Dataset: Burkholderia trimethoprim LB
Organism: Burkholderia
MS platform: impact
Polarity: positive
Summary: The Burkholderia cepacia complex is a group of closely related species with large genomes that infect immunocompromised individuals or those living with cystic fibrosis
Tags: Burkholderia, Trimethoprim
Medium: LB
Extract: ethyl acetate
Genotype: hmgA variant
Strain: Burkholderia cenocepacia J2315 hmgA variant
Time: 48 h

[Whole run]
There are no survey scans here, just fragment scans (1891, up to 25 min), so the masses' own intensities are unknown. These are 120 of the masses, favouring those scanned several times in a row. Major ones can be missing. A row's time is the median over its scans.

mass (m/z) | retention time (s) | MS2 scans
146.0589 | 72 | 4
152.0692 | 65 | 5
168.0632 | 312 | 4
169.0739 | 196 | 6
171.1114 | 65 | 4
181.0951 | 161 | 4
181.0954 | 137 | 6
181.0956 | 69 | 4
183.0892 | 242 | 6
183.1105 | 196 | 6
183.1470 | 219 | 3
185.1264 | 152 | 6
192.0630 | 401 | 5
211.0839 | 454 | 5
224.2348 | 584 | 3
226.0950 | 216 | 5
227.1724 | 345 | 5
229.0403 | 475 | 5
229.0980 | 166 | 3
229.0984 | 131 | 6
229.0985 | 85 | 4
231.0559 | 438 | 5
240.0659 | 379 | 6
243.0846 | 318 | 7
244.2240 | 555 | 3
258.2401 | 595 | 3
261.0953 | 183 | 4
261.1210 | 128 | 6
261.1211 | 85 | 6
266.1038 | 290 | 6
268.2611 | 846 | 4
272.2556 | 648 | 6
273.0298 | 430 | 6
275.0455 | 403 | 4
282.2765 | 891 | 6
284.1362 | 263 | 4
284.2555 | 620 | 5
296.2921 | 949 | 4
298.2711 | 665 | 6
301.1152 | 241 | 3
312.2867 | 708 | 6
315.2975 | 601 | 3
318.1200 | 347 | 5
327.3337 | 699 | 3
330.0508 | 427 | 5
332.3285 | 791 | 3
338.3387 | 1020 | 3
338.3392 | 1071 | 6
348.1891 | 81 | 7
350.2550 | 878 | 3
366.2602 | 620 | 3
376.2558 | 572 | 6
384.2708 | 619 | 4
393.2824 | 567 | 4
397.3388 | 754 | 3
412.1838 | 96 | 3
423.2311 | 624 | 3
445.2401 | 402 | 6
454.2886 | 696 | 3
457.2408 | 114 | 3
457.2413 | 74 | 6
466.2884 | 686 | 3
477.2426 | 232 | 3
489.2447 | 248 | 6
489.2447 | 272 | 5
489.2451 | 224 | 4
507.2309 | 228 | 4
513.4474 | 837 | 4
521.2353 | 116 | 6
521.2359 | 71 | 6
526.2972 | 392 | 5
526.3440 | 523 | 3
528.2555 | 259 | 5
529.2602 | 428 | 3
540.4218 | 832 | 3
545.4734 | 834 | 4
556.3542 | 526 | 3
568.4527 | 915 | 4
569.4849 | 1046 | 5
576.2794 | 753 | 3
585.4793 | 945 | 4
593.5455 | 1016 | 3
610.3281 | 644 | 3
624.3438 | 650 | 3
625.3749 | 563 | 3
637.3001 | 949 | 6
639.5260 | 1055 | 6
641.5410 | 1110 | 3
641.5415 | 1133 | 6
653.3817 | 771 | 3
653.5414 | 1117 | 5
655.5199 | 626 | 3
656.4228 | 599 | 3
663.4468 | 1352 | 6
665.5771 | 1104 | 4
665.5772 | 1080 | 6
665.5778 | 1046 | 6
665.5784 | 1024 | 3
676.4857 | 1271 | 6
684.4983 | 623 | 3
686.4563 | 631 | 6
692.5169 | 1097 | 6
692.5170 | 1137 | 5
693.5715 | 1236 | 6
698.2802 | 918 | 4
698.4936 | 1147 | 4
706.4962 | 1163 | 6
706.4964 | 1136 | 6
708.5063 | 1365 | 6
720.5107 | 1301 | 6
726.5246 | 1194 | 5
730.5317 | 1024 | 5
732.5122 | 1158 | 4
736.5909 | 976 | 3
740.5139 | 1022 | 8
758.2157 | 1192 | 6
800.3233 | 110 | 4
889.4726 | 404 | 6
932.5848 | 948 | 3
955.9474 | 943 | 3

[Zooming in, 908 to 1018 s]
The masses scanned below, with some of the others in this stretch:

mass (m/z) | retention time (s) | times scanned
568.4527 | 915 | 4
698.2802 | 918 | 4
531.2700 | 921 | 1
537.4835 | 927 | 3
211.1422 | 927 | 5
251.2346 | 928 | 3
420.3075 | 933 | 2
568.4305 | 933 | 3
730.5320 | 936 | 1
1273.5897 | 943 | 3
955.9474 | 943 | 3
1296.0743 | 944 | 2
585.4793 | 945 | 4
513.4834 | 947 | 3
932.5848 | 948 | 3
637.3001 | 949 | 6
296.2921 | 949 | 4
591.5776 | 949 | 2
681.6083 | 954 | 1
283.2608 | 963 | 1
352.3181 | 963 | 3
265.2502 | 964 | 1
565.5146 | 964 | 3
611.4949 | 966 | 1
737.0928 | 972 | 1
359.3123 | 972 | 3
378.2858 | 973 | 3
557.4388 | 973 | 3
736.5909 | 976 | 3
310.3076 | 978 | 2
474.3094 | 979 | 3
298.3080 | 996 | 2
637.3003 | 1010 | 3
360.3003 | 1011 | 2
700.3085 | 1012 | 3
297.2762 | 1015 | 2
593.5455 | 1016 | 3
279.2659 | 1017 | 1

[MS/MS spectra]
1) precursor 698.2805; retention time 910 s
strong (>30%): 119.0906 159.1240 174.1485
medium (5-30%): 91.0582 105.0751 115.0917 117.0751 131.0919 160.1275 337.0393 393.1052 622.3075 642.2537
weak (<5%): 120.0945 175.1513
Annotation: Fragments with one fitting formula: 174.1485 C9H20NO2+, 159.1240 C6H15N4O+. Formula: undetermined. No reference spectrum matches.

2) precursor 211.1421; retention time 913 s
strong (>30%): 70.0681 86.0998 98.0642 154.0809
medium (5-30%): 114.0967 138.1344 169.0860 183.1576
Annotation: C11H19N2O2+; most likely C11H18N2O2 as [M+H]+. No structure assigned.

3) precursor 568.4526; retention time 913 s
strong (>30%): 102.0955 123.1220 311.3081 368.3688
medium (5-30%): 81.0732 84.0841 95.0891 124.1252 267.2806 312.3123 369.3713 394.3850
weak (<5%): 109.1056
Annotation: The ion is C33H62NO6+. This scan alone may not settle the call. Much of the strong signal is not assigned to this ion.

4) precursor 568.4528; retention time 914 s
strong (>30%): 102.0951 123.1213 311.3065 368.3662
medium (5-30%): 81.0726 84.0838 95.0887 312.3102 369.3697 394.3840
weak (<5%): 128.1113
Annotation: The ion is C33H62NO6+. This scan alone may not settle the call. Much of the strong signal is not assigned to this ion.

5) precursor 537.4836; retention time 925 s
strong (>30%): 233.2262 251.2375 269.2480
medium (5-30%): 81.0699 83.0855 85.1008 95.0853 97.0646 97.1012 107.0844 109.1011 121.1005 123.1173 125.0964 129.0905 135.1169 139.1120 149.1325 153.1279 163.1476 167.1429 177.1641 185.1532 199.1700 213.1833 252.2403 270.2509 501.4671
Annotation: The ion is C34H65O4+.

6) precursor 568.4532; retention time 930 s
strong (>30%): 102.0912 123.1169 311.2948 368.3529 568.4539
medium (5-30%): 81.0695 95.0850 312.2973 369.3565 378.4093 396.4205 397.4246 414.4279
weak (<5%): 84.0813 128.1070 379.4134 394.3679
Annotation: C33H62NO6+; most likely C33H61NO6 as [M+H]+. No structure assigned. Likely class: Fatty Acyls.
Peaks:
- m/z 568.4539 C33H62NO6+ precursor
- m/z 396.4205 C26H54NO+
- m/z 394.3679 C25H48NO2+
- m/z 378.4093 C26H52N+
- m/z 311.2948 C20H39O2+
- m/z 128.1070 C7H14NO+
- m/z 123.1169 C9H15+
- m/z 102.0912 C5H12NO+
- m/z 95.0850 C7H11+
- m/z 84.0813 C5H10N+
- m/z 81.0695 C6H9+
Chance of each structure for C33H61NO6 [M+H]+:
- CCCCCCCCCCCCCCCCCC(=O)OCCN1C(C)(C)CC(OC(=O)CCC(=O)O)CC1(C)C (in silico): 0.22
- not listed: 0.78

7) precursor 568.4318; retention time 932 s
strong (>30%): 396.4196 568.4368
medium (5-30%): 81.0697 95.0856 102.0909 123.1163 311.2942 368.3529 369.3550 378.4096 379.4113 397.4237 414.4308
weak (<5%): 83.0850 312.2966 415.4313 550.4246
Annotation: Candidate ion formulas, none certain: C36H58NO4+, score 0.89. If C36H58NO4+: fragments: 550.4246 C36H56NO3+, 378.4096 C26H52N+, 311.2942 C20H39O2+, 123.1163 C9H15+, 102.0909 C5H12NO+, 95.0856 C7H11+, 83.0850 C6H11+, 81.0697 C6H9+. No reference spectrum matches.

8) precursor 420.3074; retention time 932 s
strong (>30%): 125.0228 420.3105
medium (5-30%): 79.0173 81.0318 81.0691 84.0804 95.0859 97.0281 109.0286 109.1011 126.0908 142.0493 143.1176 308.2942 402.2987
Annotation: The ion is C25H42NO4+.
Peaks:
- m/z 420.3105 C25H42NO4+ precursor
- m/z 402.2987 C25H40NO3+ (loss of H2O)
- m/z 308.2942 C20H38NO+
- m/z 142.0493 C6H8NO3+
- m/z 126.0908 C7H12NO+
- m/z 125.0228 C6H5O3+
- m/z 109.1011 C8H13+
- m/z 109.0286 C6H5O2+
- m/z 97.0281 C5H5O2+
- m/z 95.0859 C7H11+
- m/z 84.0804 C5H10N+
- m/z 81.0691 C6H9+
- m/z 79.0173 C5H3O+

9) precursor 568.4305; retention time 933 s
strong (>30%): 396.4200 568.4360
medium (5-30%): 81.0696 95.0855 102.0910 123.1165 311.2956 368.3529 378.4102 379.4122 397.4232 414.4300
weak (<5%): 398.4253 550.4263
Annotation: Candidate ion formulas, none certain: C36H58NO4+, score 0.51. If C36H58NO4+: peaks explained: 123.1165 C9H15+, 102.0910 C5H12NO+, 95.0855 C7H11+, 81.0696 C6H9+. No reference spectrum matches.

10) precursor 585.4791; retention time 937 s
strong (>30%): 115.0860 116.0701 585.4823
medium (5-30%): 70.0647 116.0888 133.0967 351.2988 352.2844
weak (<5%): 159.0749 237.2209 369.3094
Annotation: Best ion formula, uncertain: C33H65N2O6+. Likely class: Carboxylic acids and derivatives.
Peaks:
- m/z 585.4823 C33H65N2O6+ precursor
- m/z 369.3094 C21H41N2O3+
- m/z 352.2844 C21H38NO3+
- m/z 351.2988 C21H39N2O2+
- m/z 237.2209 C16H29O+
- m/z 133.0967 C5H13N2O2+
- m/z 116.0701 C5H10NO2+
- m/z 115.0860 C5H11N2O+
- m/z 70.0647 C4H8N+

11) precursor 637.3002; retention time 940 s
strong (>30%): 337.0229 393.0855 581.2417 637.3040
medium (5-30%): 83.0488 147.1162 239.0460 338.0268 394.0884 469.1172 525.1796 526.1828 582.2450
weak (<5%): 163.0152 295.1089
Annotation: Best ion formula, uncertain: C33H51O8P2+.
Peaks:
- m/z 637.3040 C33H51O8P2+ precursor
- m/z 581.2417 C29H43O8P2+ (loss of C4H8)
- m/z 525.1796 C25H35O8P2+
- m/z 469.1172 C21H27O8P2+
- m/z 393.0855 C15H23O8P2+
- m/z 337.0229 C11H15O8P2+
- m/z 295.1089 C15H20O4P+
- m/z 239.0460 C11H12O4P+
- m/z 163.0152 C5H8O4P+
- m/z 147.1162 C11H15+
- m/z 83.0488 C5H7O+
Chance of each structure for C33H50O8P2 [M+H]+:
- CC(C)(C)c1ccc(OP2(=O)OCC3(CO2)COP(=O)(Oc2ccc(C(C)(C)C)cc2C(C)(C)C)OC3)c(C(C)(C)C)c1: 0.47
- not listed: 0.53

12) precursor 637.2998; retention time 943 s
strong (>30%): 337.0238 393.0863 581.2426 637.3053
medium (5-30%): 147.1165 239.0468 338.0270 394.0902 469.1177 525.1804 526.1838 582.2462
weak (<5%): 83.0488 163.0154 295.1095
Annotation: Best ion formula, uncertain: C33H51O8P2+.
Peaks:
- m/z 637.3053 C33H51O8P2+ precursor
- m/z 581.2426 C29H43O8P2+ (loss of C4H8)
- m/z 525.1804 C25H35O8P2+
- m/z 469.1177 C21H27O8P2+
- m/z 393.0863 C15H23O8P2+
- m/z 337.0238 C11H15O8P2+
- m/z 295.1095 C15H20O4P+
- m/z 239.0468 C11H12O4P+
- m/z 163.0154 C5H8O4P+
- m/z 147.1165 C11H15+
- m/z 83.0488 C5H7O+
Chance of each structure for C33H50O8P2 [M+H]+:
- CC(C)(C)c1ccc(OP2(=O)OCC3(CO2)COP(=O)(Oc2ccc(C(C)(C)C)cc2C(C)(C)C)OC3)c(C(C)(C)C)c1: 0.47
- not listed: 0.53

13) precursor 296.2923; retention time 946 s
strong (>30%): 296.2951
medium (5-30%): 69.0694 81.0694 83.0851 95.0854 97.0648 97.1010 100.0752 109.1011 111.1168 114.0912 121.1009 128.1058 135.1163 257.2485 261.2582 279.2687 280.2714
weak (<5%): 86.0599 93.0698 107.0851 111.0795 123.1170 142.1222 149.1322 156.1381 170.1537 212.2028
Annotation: The ion is C19H38NO+. Likely class: Fatty Acyls.
Peaks:
- m/z 296.2951 C19H38NO+ precursor
- m/z 170.1537 C10H20NO+
- m/z 156.1381 C9H18NO+
- m/z 149.1322 C11H17+
- m/z 142.1222 C8H16NO+
- m/z 135.1163 C10H15+
- m/z 128.1058 C7H14NO+
- m/z 123.1170 C9H15+
- m/z 121.1009 C9H13+
- m/z 114.0912 C6H12NO+
- m/z 111.1168 C8H15+
- m/z 111.0795 C7H11O+
- m/z 109.1011 C8H13+
- m/z 107.0851 C8H11+
- m/z 100.0752 C5H10NO+
- m/z 97.1010 C7H13+
- m/z 97.0648 C6H9O+
- m/z 95.0854 C7H11+
- m/z 93.0698 C7H9+
- m/z 86.0599 C4H8NO+
- m/z 83.0851 C6H11+
- m/z 81.0694 C6H9+
- m/z 69.0694 C5H9+

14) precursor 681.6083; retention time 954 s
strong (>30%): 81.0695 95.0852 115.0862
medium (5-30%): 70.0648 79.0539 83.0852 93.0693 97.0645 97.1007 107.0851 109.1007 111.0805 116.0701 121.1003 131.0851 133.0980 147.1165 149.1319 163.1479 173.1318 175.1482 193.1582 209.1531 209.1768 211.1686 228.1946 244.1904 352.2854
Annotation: Best ion formula, uncertain: C41H81N2O5+.
Peaks:
- m/z 352.2854 C24H36N2+•
- m/z 244.1904 C13H26NO3+
- m/z 228.1946 C13H26NO2+
- m/z 211.1686 C13H23O2+
- m/z 209.1531 C13H21O2+
- m/z 193.1582 C13H21O+
- m/z 175.1482 C13H19+
- m/z 173.1318 C13H17+
- m/z 163.1479 C12H19+
- m/z 149.1319 C11H17+
- m/z 147.1165 C11H15+
- m/z 131.0851 C10H11+
- m/z 121.1003 C9H13+
- m/z 116.0701 C5H10NO2+
- m/z 115.0862 C5H11N2O+
- m/z 111.0805 C7H11O+
- m/z 109.1007 C8H13+
- m/z 107.0851 C8H11+
- m/z 97.1007 C7H13+
- m/z 97.0645 C6H9O+
- m/z 95.0852 C7H11+
- m/z 93.0693 C7H9+
- m/z 83.0852 C6H11+
- m/z 81.0695 C6H9+
- m/z 79.0539 C6H7+
- m/z 70.0648 C4H8N+
Chance of each structure for C41H80N2O5 [M+H]+:
- 5-amino-2-(9-undecanoyloxypentacosanoylamino)pentanoic acid, CCCCCCCCCCCCCCCCC(CCCCCCCC(=O)NC(CCCN)C(=O)O)OC(=O)CCCCCCCCCC: 0.05
- 5-amino-2-(9-decanoyloxyhexacosanoylamino)pentanoic acid, CCCCCCCCCCCCCCCCCC(CCCCCCCC(=O)NC(CCCN)C(=O)O)OC(=O)CCCCCCCCC: 0.04
- 5-amino-2-(8-icosanoyloxyhexadecanoylamino)pentanoic acid, CCCCCCCCCCCCCCCCCCCC(=O)OC(CCCCCCCC)CCCCCCC(=O)NC(CCCN)C(=O)O: 0.04
- 5-amino-2-(9-dodecanoyloxytetracosanoylamino)pentanoic acid, CCCCCCCCCCCCCCCC(CCCCCCCC(=O)NC(CCCN)C(=O)O)OC(=O)CCCCCCCCCCC: 0.04
- 5-amino-2-(8-docosanoyloxytetradecanoylamino)pentanoic acid, CCCCCCCCCCCCCCCCCCCCCC(=O)OC(CCCCCC)CCCCCCC(=O)NC(CCCN)C(=O)O: 0.04
- not listed: 0.79

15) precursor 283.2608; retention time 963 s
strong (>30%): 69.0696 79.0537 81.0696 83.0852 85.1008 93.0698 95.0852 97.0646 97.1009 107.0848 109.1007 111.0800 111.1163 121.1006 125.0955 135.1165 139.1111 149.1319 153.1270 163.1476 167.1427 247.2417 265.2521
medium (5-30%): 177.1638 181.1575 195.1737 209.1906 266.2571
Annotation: The ion is C18H35O2+.
Peaks:
- m/z 265.2521 C18H33O+ (loss of H2O)
- m/z 247.2417 C18H31+ (loss of 2 H2O)
- m/z 195.1737 C13H23O+ (loss of C5H12O)
- m/z 181.1575 C12H21O+
- m/z 167.1427 C11H19O+
- m/z 153.1270 C10H17O+
- m/z 149.1319 C11H17+
- m/z 139.1111 C9H15O+
- m/z 135.1165 C10H15+
- m/z 125.0955 C8H13O+
- m/z 121.1006 C9H13+
- m/z 111.1163 C8H15+
- m/z 111.0800 C7H11O+
- m/z 109.1007 C8H13+
- m/z 107.0848 C8H11+
- m/z 97.1009 C7H13+
- m/z 97.0646 C6H9O+
- m/z 95.0852 C7H11+
- m/z 93.0698 C7H9+
- m/z 85.1008 C6H13+
- m/z 83.0852 C6H11+
- m/z 81.0696 C6H9+
- m/z 79.0537 C6H7+
- m/z 69.0696 C5H9+

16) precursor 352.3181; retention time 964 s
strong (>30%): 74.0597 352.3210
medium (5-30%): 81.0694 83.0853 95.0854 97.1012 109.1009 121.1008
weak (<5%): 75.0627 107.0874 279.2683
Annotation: The ion is C22H42NO2+.
Peaks:
- m/z 352.3210 C22H42NO2+ precursor
- m/z 279.2683 C19H35O+ (loss of C3H7NO)
- m/z 121.1008 C9H13+
- m/z 109.1009 C8H13+
- m/z 97.1012 C7H13+
- m/z 95.0854 C7H11+
- m/z 83.0853 C6H11+
- m/z 81.0694 C6H9+
- m/z 74.0597 C3H8NO+

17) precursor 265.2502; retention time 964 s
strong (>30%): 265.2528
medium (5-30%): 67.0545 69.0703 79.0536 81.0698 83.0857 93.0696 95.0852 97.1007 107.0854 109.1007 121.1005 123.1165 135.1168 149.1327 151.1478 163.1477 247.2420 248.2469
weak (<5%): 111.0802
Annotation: The ion is C18H33O+. Likely class: Fatty Acyls.
Peaks:
- m/z 265.2528 C18H33O+ precursor
- m/z 247.2420 C18H31+ (loss of H2O)
- m/z 163.1477 C12H19+
- m/z 151.1478 C11H19+
- m/z 149.1327 C11H17+
- m/z 135.1168 C10H15+
- m/z 123.1165 C9H15+
- m/z 121.1005 C9H13+
- m/z 111.0802 C7H11O+
- m/z 109.1007 C8H13+
- m/z 107.0854 C8H11+
- m/z 97.1007 C7H13+
- m/z 95.0852 C7H11+
- m/z 93.0696 C7H9+
- m/z 83.0857 C6H11+
- m/z 81.0698 C6H9+
- m/z 79.0536 C6H7+
- m/z 69.0703 C5H9+
- m/z 67.0545 C5H7+

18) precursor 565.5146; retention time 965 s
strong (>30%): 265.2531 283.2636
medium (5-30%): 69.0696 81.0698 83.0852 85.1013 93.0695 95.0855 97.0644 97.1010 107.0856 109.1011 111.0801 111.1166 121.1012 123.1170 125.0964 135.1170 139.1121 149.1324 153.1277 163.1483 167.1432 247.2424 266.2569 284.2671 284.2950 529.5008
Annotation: The ion is C36H69O4+. Likely class: Fatty Acyls.
Peaks:
- m/z 247.2424 C18H31+
- m/z 167.1432 C11H19O+
- m/z 163.1483 C12H19+
- m/z 153.1277 C10H17O+
- m/z 149.1324 C11H17+
- m/z 139.1121 C9H15O+
- m/z 135.1170 C10H15+
- m/z 125.0964 C8H13O+
- m/z 123.1170 C9H15+
- m/z 121.1012 C9H13+
- m/z 111.1166 C8H15+
- m/z 111.0801 C7H11O+
- m/z 109.1011 C8H13+
- m/z 107.0856 C8H11+
- m/z 97.1010 C7H13+
- m/z 97.0644 C6H9O+
- m/z 95.0855 C7H11+
- m/z 93.0695 C7H9+
- m/z 85.1013 C6H13+
- m/z 83.0852 C6H11+
- m/z 81.0698 C6H9+
- m/z 69.0696 C5H9+

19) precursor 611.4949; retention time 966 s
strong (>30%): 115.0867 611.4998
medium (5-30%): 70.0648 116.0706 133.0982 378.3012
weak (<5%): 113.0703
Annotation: C35H67N2O6+; most likely C35H66N2O6 as [M+H]+. No structure assigned. Likely class: Carboxylic acids and derivatives.
Peaks:
- m/z 611.4998 C35H67N2O6+ precursor
- m/z 116.0706 C5H10NO2+
- m/z 115.0867 C5H11N2O+
- m/z 113.0703 C5H9N2O+
- m/z 70.0648 C4H8N+

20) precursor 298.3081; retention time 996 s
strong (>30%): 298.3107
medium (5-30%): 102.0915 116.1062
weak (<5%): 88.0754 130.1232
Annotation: C19H40NO+; most likely C19H39NO as [M+H]+. No structure assigned. Likely class: Fatty Acyls.
Peaks:
- m/z 298.3107 C19H40NO+ precursor
- m/z 130.1232 C7H16NO+
- m/z 116.1062 C6H14NO+
- m/z 102.0915 C5H12NO+
- m/z 88.0754 C4H10NO+

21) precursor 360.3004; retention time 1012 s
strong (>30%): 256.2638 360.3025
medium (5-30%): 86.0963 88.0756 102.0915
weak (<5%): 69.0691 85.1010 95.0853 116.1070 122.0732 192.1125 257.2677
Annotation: C21H43ClNO+; most likely C21H42ClNO as [M+H]+. No structure assigned. Likely class: Fatty Acyls.
Peaks:
- m/z 360.3025 C21H43ClNO+ precursor
- m/z 256.2638 C16H34NO+
- m/z 122.0732 C5H13ClN+
- m/z 116.1070 C6H14NO+
- m/z 102.0915 C5H12NO+
- m/z 95.0853 C7H11+
- m/z 88.0756 C4H10NO+
- m/z 86.0963 C5H12N+
- m/z 85.1010 C6H13+
- m/z 69.0691 C5H9+
Chance of each structure for C21H42ClNO [M+H]+:
- CCCCCCCCCCCCCCCC(=O)NCCCCCCl (in silico): 0.22
- not listed: 0.78

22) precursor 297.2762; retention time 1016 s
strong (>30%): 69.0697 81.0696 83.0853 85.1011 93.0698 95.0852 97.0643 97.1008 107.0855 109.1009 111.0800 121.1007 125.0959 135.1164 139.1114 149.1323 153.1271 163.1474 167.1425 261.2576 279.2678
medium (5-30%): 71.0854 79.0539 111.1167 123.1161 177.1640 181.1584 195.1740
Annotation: The ion is C19H37O2+.
Peaks:
- m/z 279.2678 C19H35O+ (loss of H2O)
- m/z 261.2576 C19H33+ (loss of 2 H2O)
- m/z 195.1740 C13H23O+
- m/z 181.1584 C12H21O+
- m/z 167.1425 C11H19O+
- m/z 163.1474 C12H19+
- m/z 153.1271 C10H17O+
- m/z 149.1323 C11H17+
- m/z 139.1114 C9H15O+
- m/z 135.1164 C10H15+
- m/z 125.0959 C8H13O+
- m/z 123.1161 C9H15+
- m/z 121.1007 C9H13+
- m/z 111.1167 C8H15+
- m/z 111.0800 C7H11O+
- m/z 109.1009 C8H13+
- m/z 107.0855 C8H11+
- m/z 97.1008 C7H13+
- m/z 97.0643 C6H9O+
- m/z 95.0852 C7H11+
- m/z 93.0698 C7H9+
- m/z 85.1011 C6H13+
- m/z 83.0853 C6H11+
- m/z 81.0696 C6H9+
- m/z 79.0539 C6H7+
- m/z 71.0854 C5H11+
- m/z 69.0697 C5H9+

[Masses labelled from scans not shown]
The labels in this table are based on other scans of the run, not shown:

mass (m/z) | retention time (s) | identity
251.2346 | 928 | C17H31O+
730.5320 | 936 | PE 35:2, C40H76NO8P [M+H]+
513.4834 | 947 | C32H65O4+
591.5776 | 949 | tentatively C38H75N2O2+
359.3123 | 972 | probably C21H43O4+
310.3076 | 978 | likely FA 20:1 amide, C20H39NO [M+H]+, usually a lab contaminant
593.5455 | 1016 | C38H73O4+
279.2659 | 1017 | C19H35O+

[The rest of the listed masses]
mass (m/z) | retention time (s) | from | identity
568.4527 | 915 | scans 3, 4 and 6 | probably C33H61NO6 [M+H]+
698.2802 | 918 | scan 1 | unlabelled
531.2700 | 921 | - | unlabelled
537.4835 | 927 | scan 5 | probably C34H65O4+
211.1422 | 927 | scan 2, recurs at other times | probably C11H18N2O2 [M+H]+ (perhaps background, or a peak's tail)
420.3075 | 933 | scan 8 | C25H42NO4+
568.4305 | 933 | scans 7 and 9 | unlabelled
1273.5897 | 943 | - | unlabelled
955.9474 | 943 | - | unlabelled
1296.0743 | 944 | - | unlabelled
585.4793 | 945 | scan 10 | tentatively C33H65N2O6+
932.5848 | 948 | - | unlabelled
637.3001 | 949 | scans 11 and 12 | tentatively C33H51O8P2+
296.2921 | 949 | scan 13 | C19H38NO+
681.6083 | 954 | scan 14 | tentatively C41H81N2O5+
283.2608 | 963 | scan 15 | C18H35O2+
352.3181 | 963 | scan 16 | C22H42NO2+
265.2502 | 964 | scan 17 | C18H33O+
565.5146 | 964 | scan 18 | C36H69O4+
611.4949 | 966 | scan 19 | probably C35H66N2O6 [M+H]+
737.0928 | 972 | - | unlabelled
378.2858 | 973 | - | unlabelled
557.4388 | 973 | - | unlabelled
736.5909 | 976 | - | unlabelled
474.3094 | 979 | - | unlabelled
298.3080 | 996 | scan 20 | probably C19H39NO [M+H]+
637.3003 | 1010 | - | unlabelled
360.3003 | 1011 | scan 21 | probably C21H42ClNO [M+H]+
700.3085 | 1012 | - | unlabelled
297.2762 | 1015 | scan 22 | C19H37O2+